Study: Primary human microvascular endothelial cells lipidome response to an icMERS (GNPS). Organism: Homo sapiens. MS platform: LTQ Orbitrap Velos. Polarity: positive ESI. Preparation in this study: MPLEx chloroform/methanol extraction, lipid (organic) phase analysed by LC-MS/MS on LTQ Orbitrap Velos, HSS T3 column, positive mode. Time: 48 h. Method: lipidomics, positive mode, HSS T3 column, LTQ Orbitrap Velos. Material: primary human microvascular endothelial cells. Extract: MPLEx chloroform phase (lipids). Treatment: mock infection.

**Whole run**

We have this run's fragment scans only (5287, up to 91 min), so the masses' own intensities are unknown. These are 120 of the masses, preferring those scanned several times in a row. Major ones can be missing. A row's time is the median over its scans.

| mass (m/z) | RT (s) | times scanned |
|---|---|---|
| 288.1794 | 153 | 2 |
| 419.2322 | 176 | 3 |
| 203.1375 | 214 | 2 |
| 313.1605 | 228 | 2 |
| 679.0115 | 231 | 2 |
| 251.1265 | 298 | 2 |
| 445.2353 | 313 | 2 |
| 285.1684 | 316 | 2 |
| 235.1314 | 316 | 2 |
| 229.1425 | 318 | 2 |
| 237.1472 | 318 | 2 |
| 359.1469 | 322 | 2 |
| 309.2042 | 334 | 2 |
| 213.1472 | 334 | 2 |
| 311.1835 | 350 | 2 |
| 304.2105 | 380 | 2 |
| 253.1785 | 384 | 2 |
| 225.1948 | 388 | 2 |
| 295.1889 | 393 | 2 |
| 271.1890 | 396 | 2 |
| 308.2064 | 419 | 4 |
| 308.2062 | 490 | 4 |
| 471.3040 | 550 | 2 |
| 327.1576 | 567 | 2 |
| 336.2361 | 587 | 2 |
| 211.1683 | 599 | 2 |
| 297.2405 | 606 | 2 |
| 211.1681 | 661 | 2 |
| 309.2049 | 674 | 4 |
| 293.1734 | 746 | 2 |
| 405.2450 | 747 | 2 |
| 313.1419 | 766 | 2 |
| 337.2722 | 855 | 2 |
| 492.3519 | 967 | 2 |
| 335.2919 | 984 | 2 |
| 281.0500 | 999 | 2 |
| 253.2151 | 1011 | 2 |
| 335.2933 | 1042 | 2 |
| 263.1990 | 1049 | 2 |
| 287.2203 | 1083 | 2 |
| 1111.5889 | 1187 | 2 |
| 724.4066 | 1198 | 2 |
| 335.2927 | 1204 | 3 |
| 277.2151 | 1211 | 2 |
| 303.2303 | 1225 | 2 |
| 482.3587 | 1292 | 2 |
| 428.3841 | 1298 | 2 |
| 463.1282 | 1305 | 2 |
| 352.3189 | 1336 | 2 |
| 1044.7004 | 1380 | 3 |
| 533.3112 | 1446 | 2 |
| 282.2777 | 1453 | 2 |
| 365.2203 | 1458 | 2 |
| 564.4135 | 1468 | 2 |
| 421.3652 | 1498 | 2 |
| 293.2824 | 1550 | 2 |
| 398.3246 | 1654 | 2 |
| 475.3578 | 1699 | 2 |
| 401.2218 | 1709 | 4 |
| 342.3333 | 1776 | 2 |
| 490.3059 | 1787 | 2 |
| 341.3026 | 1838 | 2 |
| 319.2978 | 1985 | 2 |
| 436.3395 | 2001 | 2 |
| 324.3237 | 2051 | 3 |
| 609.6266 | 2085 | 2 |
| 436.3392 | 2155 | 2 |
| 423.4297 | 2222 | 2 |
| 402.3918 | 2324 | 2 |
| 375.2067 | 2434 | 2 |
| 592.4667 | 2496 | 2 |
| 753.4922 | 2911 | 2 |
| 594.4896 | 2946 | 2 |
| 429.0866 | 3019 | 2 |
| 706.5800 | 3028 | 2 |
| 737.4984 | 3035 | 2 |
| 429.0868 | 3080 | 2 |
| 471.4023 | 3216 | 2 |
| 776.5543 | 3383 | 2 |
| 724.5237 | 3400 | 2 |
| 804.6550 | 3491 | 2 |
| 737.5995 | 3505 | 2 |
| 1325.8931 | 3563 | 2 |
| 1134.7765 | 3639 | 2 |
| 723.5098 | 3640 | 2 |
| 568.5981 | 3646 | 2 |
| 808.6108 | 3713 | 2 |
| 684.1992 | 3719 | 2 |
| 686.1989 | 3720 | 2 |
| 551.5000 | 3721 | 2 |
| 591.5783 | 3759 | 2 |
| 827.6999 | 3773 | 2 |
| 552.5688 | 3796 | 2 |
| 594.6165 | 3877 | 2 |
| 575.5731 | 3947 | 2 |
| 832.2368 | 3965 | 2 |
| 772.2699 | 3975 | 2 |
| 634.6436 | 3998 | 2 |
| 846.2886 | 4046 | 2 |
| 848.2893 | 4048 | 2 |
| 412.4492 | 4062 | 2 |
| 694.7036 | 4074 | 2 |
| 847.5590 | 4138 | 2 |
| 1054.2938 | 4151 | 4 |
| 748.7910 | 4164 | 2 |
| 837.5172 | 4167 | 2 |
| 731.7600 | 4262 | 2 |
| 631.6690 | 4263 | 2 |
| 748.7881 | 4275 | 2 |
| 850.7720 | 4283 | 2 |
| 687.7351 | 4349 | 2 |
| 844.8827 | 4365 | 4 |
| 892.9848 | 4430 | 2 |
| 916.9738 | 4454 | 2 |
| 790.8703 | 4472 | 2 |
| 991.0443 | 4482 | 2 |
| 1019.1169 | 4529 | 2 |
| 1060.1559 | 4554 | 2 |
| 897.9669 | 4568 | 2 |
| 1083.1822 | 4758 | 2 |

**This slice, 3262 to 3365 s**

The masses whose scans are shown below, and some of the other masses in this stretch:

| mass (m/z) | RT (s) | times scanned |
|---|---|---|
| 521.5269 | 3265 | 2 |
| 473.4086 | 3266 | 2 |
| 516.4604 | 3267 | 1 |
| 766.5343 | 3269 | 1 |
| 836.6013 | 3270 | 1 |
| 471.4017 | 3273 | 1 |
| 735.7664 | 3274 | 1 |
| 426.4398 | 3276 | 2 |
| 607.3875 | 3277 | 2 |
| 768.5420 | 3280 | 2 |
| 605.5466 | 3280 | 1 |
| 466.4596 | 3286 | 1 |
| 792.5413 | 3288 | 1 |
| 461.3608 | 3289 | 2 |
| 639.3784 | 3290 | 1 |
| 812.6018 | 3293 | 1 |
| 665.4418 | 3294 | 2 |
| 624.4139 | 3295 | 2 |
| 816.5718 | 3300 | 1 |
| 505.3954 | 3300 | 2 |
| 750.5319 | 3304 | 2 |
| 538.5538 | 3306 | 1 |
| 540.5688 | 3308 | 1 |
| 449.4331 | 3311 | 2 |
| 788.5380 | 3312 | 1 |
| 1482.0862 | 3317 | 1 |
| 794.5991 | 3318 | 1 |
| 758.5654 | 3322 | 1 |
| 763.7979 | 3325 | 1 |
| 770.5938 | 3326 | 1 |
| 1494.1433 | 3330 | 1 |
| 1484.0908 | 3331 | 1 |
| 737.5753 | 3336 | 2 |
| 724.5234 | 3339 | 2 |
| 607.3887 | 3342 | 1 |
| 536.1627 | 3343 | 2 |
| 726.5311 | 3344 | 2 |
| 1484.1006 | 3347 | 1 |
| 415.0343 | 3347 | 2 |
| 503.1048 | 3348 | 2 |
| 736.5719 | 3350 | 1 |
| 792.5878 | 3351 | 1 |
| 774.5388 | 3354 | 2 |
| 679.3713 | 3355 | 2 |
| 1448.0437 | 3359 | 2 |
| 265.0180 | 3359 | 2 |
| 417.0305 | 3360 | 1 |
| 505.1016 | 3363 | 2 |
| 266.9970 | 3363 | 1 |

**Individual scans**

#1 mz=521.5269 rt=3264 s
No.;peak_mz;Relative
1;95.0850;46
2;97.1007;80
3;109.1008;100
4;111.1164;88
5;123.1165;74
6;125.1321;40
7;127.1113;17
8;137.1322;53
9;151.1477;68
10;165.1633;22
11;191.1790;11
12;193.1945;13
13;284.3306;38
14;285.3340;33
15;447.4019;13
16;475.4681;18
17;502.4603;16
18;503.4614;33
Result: Tentative composition C35H69O2+. This scan alone may not settle the call. Estimated probability 0.78.
Annotated peaks: 193.1945: C14H25+; 191.1790: C14H23+; 165.1633: C12H21+; 151.1477: C11H19+; 137.1322: C10H17+; 127.1113: C8H15O+; 125.1321: C9H17+; 123.1165: C9H15+; 111.1164: C8H15+; 109.1008: C8H13+; 97.1007: C7H13+; 95.0850: C7H11+

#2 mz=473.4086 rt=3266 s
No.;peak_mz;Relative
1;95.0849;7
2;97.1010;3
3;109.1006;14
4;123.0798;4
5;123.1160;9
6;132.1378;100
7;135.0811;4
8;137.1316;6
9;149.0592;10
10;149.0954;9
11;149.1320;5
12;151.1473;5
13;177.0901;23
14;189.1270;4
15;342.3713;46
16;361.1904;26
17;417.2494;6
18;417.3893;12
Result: Low-mass fragments fit 151.1473 C11H19+, 149.1320 C11H17+, 149.0954 C10H13O+, 137.1316 C10H17+, 132.1378 C7H18NO+, 123.1160 C9H15+, 109.1006 C8H13+, 95.0849 C7H11+. Candidate ion formulas, none certain: C30H53N2O2+ 0.30.

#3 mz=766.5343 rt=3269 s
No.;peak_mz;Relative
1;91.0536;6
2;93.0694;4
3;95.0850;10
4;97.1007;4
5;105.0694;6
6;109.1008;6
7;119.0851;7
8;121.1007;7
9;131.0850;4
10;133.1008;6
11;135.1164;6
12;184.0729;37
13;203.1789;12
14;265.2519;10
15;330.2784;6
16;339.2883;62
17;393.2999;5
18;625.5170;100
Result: Ion formula C43H77NO8P+; adduct and structure open. Estimated probability 1.00. Class: Glycerophospholipids.
Annotated peaks: 625.5170: C41H69O4+; 393.2999: C24H41O4+; 339.2883: C21H39O3+; 330.2784: C22H36NO+; 265.2519: C18H33O+; 203.1789: C15H23+; 184.0729: C5H15NO4P+; 135.1164: C10H15+; 133.1008: C10H13+; 131.0850: C10H11+; 121.1007: C9H13+; 119.0851: C9H11+; 109.1008: C8H13+; 105.0694: C8H9+; 95.0850: C7H11+; 93.0694: C7H9+; 91.0536: C7H7+

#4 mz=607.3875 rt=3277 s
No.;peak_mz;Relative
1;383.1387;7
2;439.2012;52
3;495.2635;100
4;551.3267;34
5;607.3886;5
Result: Likely formula C38H55O4P ([M+H]+, ion C38H56O4P+). Estimated probability 0.88. Class: Organic phosphoric acids and derivatives.
Annotated peaks: 607.3886: C38H56O4P+ precursor; 551.3267: C34H48O4P+ loss of C4H8; 495.2635: C30H40O4P+; 439.2012: C26H32O4P+; 383.1387: C22H24O4P+
Possible structures for C38H55O4P [M+H]+ (probability): CC(C)(C)c1ccc(OP(=O)(Oc2ccc(C(C)(C)C)cc2C(C)(C)C)Oc2ccc(C(C)(C)C)cc2C(C)(C)C)cc1 (in silico) 0.16; (2-tert-butylphenyl) bis(2,4-ditert-butylphenyl) phosphate, CC(C)(C)c1ccc(OP(=O)(Oc2ccccc2C(C)(C)C)Oc2ccc(C(C)(C)C)cc2C(C)(C)C)c(C(C)(C)C)c1 0.04; other 0.80

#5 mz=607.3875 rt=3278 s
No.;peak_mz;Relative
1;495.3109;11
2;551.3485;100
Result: Tentative composition C38H56O4P+. This scan alone may not settle the call.

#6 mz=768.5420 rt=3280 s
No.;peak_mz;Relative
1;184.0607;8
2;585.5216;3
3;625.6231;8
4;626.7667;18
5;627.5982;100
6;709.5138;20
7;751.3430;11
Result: Tentative composition C43H77NO8P+. The selected precursor is its M+2 isotope peak.

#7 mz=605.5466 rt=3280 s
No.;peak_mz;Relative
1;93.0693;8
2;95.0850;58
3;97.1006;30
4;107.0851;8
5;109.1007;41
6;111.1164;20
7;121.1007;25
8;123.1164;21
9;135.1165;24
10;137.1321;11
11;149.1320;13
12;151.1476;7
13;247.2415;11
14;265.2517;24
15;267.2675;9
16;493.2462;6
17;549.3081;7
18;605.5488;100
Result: Likely formula C39H74O5 ([M+H-H2O]+, ion C39H73O4+). Estimated probability 0.95. Class: Glycerolipids.
Annotated peaks: 605.5488: C39H73O4+ precursor; 267.2675: C18H35O+; 265.2517: C18H33O+; 247.2415: C18H31+; 151.1476: C11H19+; 149.1320: C11H17+; 137.1321: C10H17+; 135.1165: C10H15+; 123.1164: C9H15+; 121.1007: C9H13+; 111.1164: C8H15+; 109.1007: C8H13+; 107.0851: C8H11+; 97.1006: C7H13+; 95.0850: C7H11+; 93.0693: C7H9+

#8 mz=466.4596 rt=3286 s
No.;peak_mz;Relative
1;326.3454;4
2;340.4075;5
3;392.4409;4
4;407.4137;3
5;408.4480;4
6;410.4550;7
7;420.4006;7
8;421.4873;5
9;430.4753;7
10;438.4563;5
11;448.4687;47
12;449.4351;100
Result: Ion formula C30H60NO2+; adduct and structure open. Estimated probability 0.92.
Annotated peaks: 449.4351: C30H57O2+ loss of NH3

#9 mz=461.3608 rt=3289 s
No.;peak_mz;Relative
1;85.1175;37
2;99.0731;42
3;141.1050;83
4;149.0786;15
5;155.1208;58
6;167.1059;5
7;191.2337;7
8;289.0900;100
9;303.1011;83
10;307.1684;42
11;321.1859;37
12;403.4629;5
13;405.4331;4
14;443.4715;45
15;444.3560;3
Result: Ion formula C29H49O4+; adduct and structure open. This scan alone may not settle the call. Some main peaks are unassigned, so the spectrum may be mixed.

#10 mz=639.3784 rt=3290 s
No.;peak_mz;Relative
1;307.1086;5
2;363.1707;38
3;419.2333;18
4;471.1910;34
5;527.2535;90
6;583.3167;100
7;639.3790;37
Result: Neutral losses: C4H8 to 583.3167. Candidate ion formulas, none certain: C38H56O6P+ 0.37.

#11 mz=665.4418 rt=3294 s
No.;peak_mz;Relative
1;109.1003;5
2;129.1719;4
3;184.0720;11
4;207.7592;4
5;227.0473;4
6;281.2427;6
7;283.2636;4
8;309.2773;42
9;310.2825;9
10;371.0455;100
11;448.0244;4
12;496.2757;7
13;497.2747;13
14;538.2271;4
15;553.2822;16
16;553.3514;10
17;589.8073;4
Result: Tentative composition C39H58FN4O4+. This scan alone may not settle the call.

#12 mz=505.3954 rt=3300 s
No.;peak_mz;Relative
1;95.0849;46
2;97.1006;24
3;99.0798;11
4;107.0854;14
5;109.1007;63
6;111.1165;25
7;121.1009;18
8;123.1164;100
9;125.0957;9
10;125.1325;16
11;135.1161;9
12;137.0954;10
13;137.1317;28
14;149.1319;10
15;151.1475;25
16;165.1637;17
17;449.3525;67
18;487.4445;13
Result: Low-mass fragments fit 165.1637 C12H21+, 151.1475 C11H19+, 149.1319 C11H17+, 137.1317 C10H17+, 135.1161 C10H15+, 125.1325 C9H17+, 125.0957 C8H13O+, 123.1164 C9H15+, 121.1009 C9H13+, 111.1165 C8H15+, 109.1007 C8H13+, 107.0854 C8H11+, 97.1006 C7H13+, 95.0849 C7H11+. Candidate ion formulas, none certain: C30H53N2O4+ 0.17.

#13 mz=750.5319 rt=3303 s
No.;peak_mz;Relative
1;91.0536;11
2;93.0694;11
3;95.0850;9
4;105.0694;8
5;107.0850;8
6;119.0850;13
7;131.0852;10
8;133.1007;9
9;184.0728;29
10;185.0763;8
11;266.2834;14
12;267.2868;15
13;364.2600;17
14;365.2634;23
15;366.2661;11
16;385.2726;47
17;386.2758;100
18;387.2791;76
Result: Low-mass fragments fit 133.1007 C10H13+, 131.0852 C10H11+, 119.0850 C9H11+, 107.0850 C8H11+, 105.0694 C8H9+, 95.0850 C7H11+, 93.0694 C7H9+, 91.0536 C7H7+.

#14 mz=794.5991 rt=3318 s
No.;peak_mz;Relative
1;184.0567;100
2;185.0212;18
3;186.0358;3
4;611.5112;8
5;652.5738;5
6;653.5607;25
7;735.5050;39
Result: Tentative composition C46H85NO7P+. This scan alone may not settle the call.

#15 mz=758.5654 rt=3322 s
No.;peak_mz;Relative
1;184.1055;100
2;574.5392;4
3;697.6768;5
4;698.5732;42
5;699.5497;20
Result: Tentative composition C42H81NO8P+. This scan alone may not settle the call. Some main peaks are unassigned, so the spectrum may be mixed.

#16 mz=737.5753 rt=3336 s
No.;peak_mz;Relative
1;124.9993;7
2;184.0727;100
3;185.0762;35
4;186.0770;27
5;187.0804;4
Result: Tentative composition C39H82N2O8P+. This scan alone may not settle the call. Estimated probability 0.79.
Annotated peaks: 184.0727: C5H15NO4P+; 124.9993: C2H6O4P+

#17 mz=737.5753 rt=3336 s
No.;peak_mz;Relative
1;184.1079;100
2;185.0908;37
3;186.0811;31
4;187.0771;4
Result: Tentatively the lipid PE 34:0 (C39H78NO8P, [M+NH4]+). Estimated probability 0.54.
Annotated peaks: 185.0908: C8H13N2O3+

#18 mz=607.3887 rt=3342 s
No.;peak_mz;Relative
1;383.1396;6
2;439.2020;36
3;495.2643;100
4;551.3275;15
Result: Likely formula C38H55O4P ([M+H]+, ion C38H56O4P+). Estimated probability 0.88. Class: Organic phosphoric acids and derivatives.
Annotated peaks: 551.3275: C34H48O4P+ loss of C4H8; 495.2643: C30H40O4P+; 439.2020: C26H32O4P+; 383.1396: C22H24O4P+
Possible structures for C38H55O4P [M+H]+ (probability): CC(C)(C)c1ccc(OP(=O)(Oc2ccc(C(C)(C)C)cc2C(C)(C)C)Oc2ccc(C(C)(C)C)cc2C(C)(C)C)cc1 (in silico) 0.16; (2-tert-butylphenyl) bis(2,4-ditert-butylphenyl) phosphate, CC(C)(C)c1ccc(OP(=O)(Oc2ccccc2C(C)(C)C)Oc2ccc(C(C)(C)C)cc2C(C)(C)C)c(C(C)(C)C)c1 0.04; other 0.80

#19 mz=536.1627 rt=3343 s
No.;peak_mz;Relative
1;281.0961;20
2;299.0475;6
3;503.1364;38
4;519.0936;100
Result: Reads as siloxane background ion. This scan alone may not settle the call. Estimated probability 0.93.

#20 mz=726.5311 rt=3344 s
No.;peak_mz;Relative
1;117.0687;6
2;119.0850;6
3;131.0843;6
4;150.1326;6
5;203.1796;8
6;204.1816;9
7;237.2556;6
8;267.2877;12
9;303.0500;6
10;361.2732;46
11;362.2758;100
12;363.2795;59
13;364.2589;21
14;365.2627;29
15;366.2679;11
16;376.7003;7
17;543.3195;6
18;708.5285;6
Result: Tentative composition C41H75NO7P+. The selected precursor is its M+2 isotope peak.

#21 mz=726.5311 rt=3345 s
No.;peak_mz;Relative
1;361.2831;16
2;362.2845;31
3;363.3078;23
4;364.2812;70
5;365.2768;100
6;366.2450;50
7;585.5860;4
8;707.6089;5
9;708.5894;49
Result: Tentative composition C41H75NO7P+. The selected precursor is its M+2 isotope peak.

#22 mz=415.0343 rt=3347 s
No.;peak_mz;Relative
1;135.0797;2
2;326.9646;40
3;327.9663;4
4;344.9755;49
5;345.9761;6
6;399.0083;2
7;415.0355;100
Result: Reads as inorganic or metal-containing ion. Estimated probability 0.80.

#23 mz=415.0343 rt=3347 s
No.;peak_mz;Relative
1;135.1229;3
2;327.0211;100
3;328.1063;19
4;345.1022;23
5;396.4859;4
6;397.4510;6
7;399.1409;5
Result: Reads as inorganic or metal-containing ion. This scan alone may not settle the call. Estimated probability 0.78.

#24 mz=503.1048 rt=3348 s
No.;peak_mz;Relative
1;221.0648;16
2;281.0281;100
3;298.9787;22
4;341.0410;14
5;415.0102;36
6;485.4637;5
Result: Reads as siloxane background ion. This scan alone may not settle the call. Estimated probability 0.93.

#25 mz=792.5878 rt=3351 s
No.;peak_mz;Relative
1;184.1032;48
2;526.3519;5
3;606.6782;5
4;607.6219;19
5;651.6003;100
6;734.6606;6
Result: Tentative composition C46H83NO7P+. This scan alone may not settle the call.

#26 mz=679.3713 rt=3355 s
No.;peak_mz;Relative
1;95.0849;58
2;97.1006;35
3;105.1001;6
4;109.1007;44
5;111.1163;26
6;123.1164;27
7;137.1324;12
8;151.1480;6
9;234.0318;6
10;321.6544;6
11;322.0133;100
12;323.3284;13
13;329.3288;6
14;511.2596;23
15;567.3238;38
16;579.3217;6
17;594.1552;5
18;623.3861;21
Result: Low-mass fragments fit 151.1480 C11H19+, 137.1324 C10H17+, 123.1164 C9H15+, 111.1163 C8H15+, 109.1007 C8H13+, 97.1006 C7H13+, 95.0849 C7H11+.

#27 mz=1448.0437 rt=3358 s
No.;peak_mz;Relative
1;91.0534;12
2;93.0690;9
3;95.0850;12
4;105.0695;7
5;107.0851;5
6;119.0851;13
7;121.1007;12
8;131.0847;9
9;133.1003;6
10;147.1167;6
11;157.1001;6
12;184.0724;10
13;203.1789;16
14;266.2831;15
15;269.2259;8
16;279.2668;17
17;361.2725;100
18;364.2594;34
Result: Probably PE O-36:5, C41H74NO7P, as [2M+H]+. Another ion of the same compound would help confirm this. Estimated probability 0.86.
Annotated peaks: 364.2594: C18H39NO4P+; 361.2725: C23H37O3+; 279.2668: C19H35O+; 266.2831: C18H36N+; 203.1789: C15H23+; 184.0724: C5H15NO4P+; 157.1001: C12H13+; 147.1167: C11H15+; 133.1003: C10H13+; 131.0847: C10H11+; 121.1007: C9H13+; 119.0851: C9H11+; 107.0851: C8H11+; 105.0695: C8H9+; 95.0850: C7H11+; 93.0690: C7H9+; 91.0534: C7H7+

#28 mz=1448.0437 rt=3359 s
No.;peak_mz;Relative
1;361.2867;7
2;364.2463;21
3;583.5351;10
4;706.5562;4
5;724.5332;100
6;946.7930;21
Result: Tentative composition C82H149N2O14P2+. Another ion of the same compound would help confirm this. Some main peaks are unassigned, so the spectrum may be mixed.

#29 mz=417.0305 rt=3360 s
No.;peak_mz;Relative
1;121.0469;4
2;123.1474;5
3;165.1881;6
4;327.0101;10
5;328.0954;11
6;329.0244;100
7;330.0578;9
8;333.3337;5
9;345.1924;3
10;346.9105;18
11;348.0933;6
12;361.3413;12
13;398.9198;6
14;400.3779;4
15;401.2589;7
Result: Reads as inorganic or metal-containing ion. This scan alone may not settle the call. Estimated probability 0.59.

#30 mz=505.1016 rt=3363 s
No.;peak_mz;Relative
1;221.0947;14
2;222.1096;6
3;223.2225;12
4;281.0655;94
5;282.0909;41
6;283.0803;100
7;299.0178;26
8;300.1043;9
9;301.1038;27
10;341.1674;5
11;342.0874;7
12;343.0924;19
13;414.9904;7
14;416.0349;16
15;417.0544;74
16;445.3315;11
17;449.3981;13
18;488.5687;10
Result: Reads as siloxane background ion. This scan alone may not settle the call. Estimated probability 0.93.

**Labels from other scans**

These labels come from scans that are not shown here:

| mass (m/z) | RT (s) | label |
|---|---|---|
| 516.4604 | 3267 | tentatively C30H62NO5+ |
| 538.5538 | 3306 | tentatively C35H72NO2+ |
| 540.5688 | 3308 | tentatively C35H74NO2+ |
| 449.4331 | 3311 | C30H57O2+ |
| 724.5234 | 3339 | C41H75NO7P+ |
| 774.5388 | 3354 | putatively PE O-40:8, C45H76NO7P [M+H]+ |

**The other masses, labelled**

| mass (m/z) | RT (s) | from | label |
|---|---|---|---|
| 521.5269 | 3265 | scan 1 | tentatively C35H69O2+ |
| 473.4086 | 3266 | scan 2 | unlabelled |
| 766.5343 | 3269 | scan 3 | C43H77NO8P+ |
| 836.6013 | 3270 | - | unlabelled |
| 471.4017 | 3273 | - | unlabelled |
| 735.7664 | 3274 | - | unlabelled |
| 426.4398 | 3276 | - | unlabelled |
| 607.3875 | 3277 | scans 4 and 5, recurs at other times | probably C38H55O4P [M+H]+ (perhaps background, or a peak's tail) |
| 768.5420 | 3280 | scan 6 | perhaps an isotope peak of C43H77NO8P+ |
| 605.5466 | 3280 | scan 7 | probably C39H74O5 [M+H-H2O]+ |
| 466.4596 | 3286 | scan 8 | C30H60NO2+ |
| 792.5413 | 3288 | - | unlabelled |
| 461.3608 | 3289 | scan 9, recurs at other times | probably C29H49O4+ (the spectrum may be mixed) (perhaps background, or a peak's tail) |
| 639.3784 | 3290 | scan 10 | unlabelled |
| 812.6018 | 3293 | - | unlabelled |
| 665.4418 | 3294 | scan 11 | tentatively C39H58FN4O4+ |
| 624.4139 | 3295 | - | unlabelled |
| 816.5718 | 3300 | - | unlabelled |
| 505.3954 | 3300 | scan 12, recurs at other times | unlabelled (perhaps background, or a peak's tail) |
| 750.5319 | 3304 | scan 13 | unlabelled |
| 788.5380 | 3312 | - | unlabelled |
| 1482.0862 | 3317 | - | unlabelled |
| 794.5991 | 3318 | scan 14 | tentatively C46H85NO7P+ |
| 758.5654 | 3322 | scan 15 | tentatively C42H81NO8P+ (the spectrum may be mixed) |
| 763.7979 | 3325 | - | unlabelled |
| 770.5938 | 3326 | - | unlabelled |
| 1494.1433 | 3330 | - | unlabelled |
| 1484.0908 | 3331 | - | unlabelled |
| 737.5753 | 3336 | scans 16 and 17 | tentatively PE 34:0, C39H78NO8P [M+NH4]+ |
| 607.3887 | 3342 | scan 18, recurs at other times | probably C38H55O4P [M+H]+ (perhaps background, or a peak's tail) |
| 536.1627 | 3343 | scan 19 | probably a siloxane background ion |
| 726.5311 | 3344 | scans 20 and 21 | perhaps an isotope peak of C41H75NO7P+ |
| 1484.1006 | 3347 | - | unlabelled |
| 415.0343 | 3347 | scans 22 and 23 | probably an inorganic or metal-containing ion |
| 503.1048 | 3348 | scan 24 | probably a siloxane background ion |
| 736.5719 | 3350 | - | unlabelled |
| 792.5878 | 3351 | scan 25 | tentatively C46H83NO7P+ |
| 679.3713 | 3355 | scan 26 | unlabelled |
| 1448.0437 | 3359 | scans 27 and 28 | likely PE O-36:5, C41H74NO7P [2M+H]+ |
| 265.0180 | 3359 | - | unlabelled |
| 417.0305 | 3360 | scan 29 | probably an inorganic or metal-containing ion |
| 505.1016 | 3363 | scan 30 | probably a siloxane background ion |
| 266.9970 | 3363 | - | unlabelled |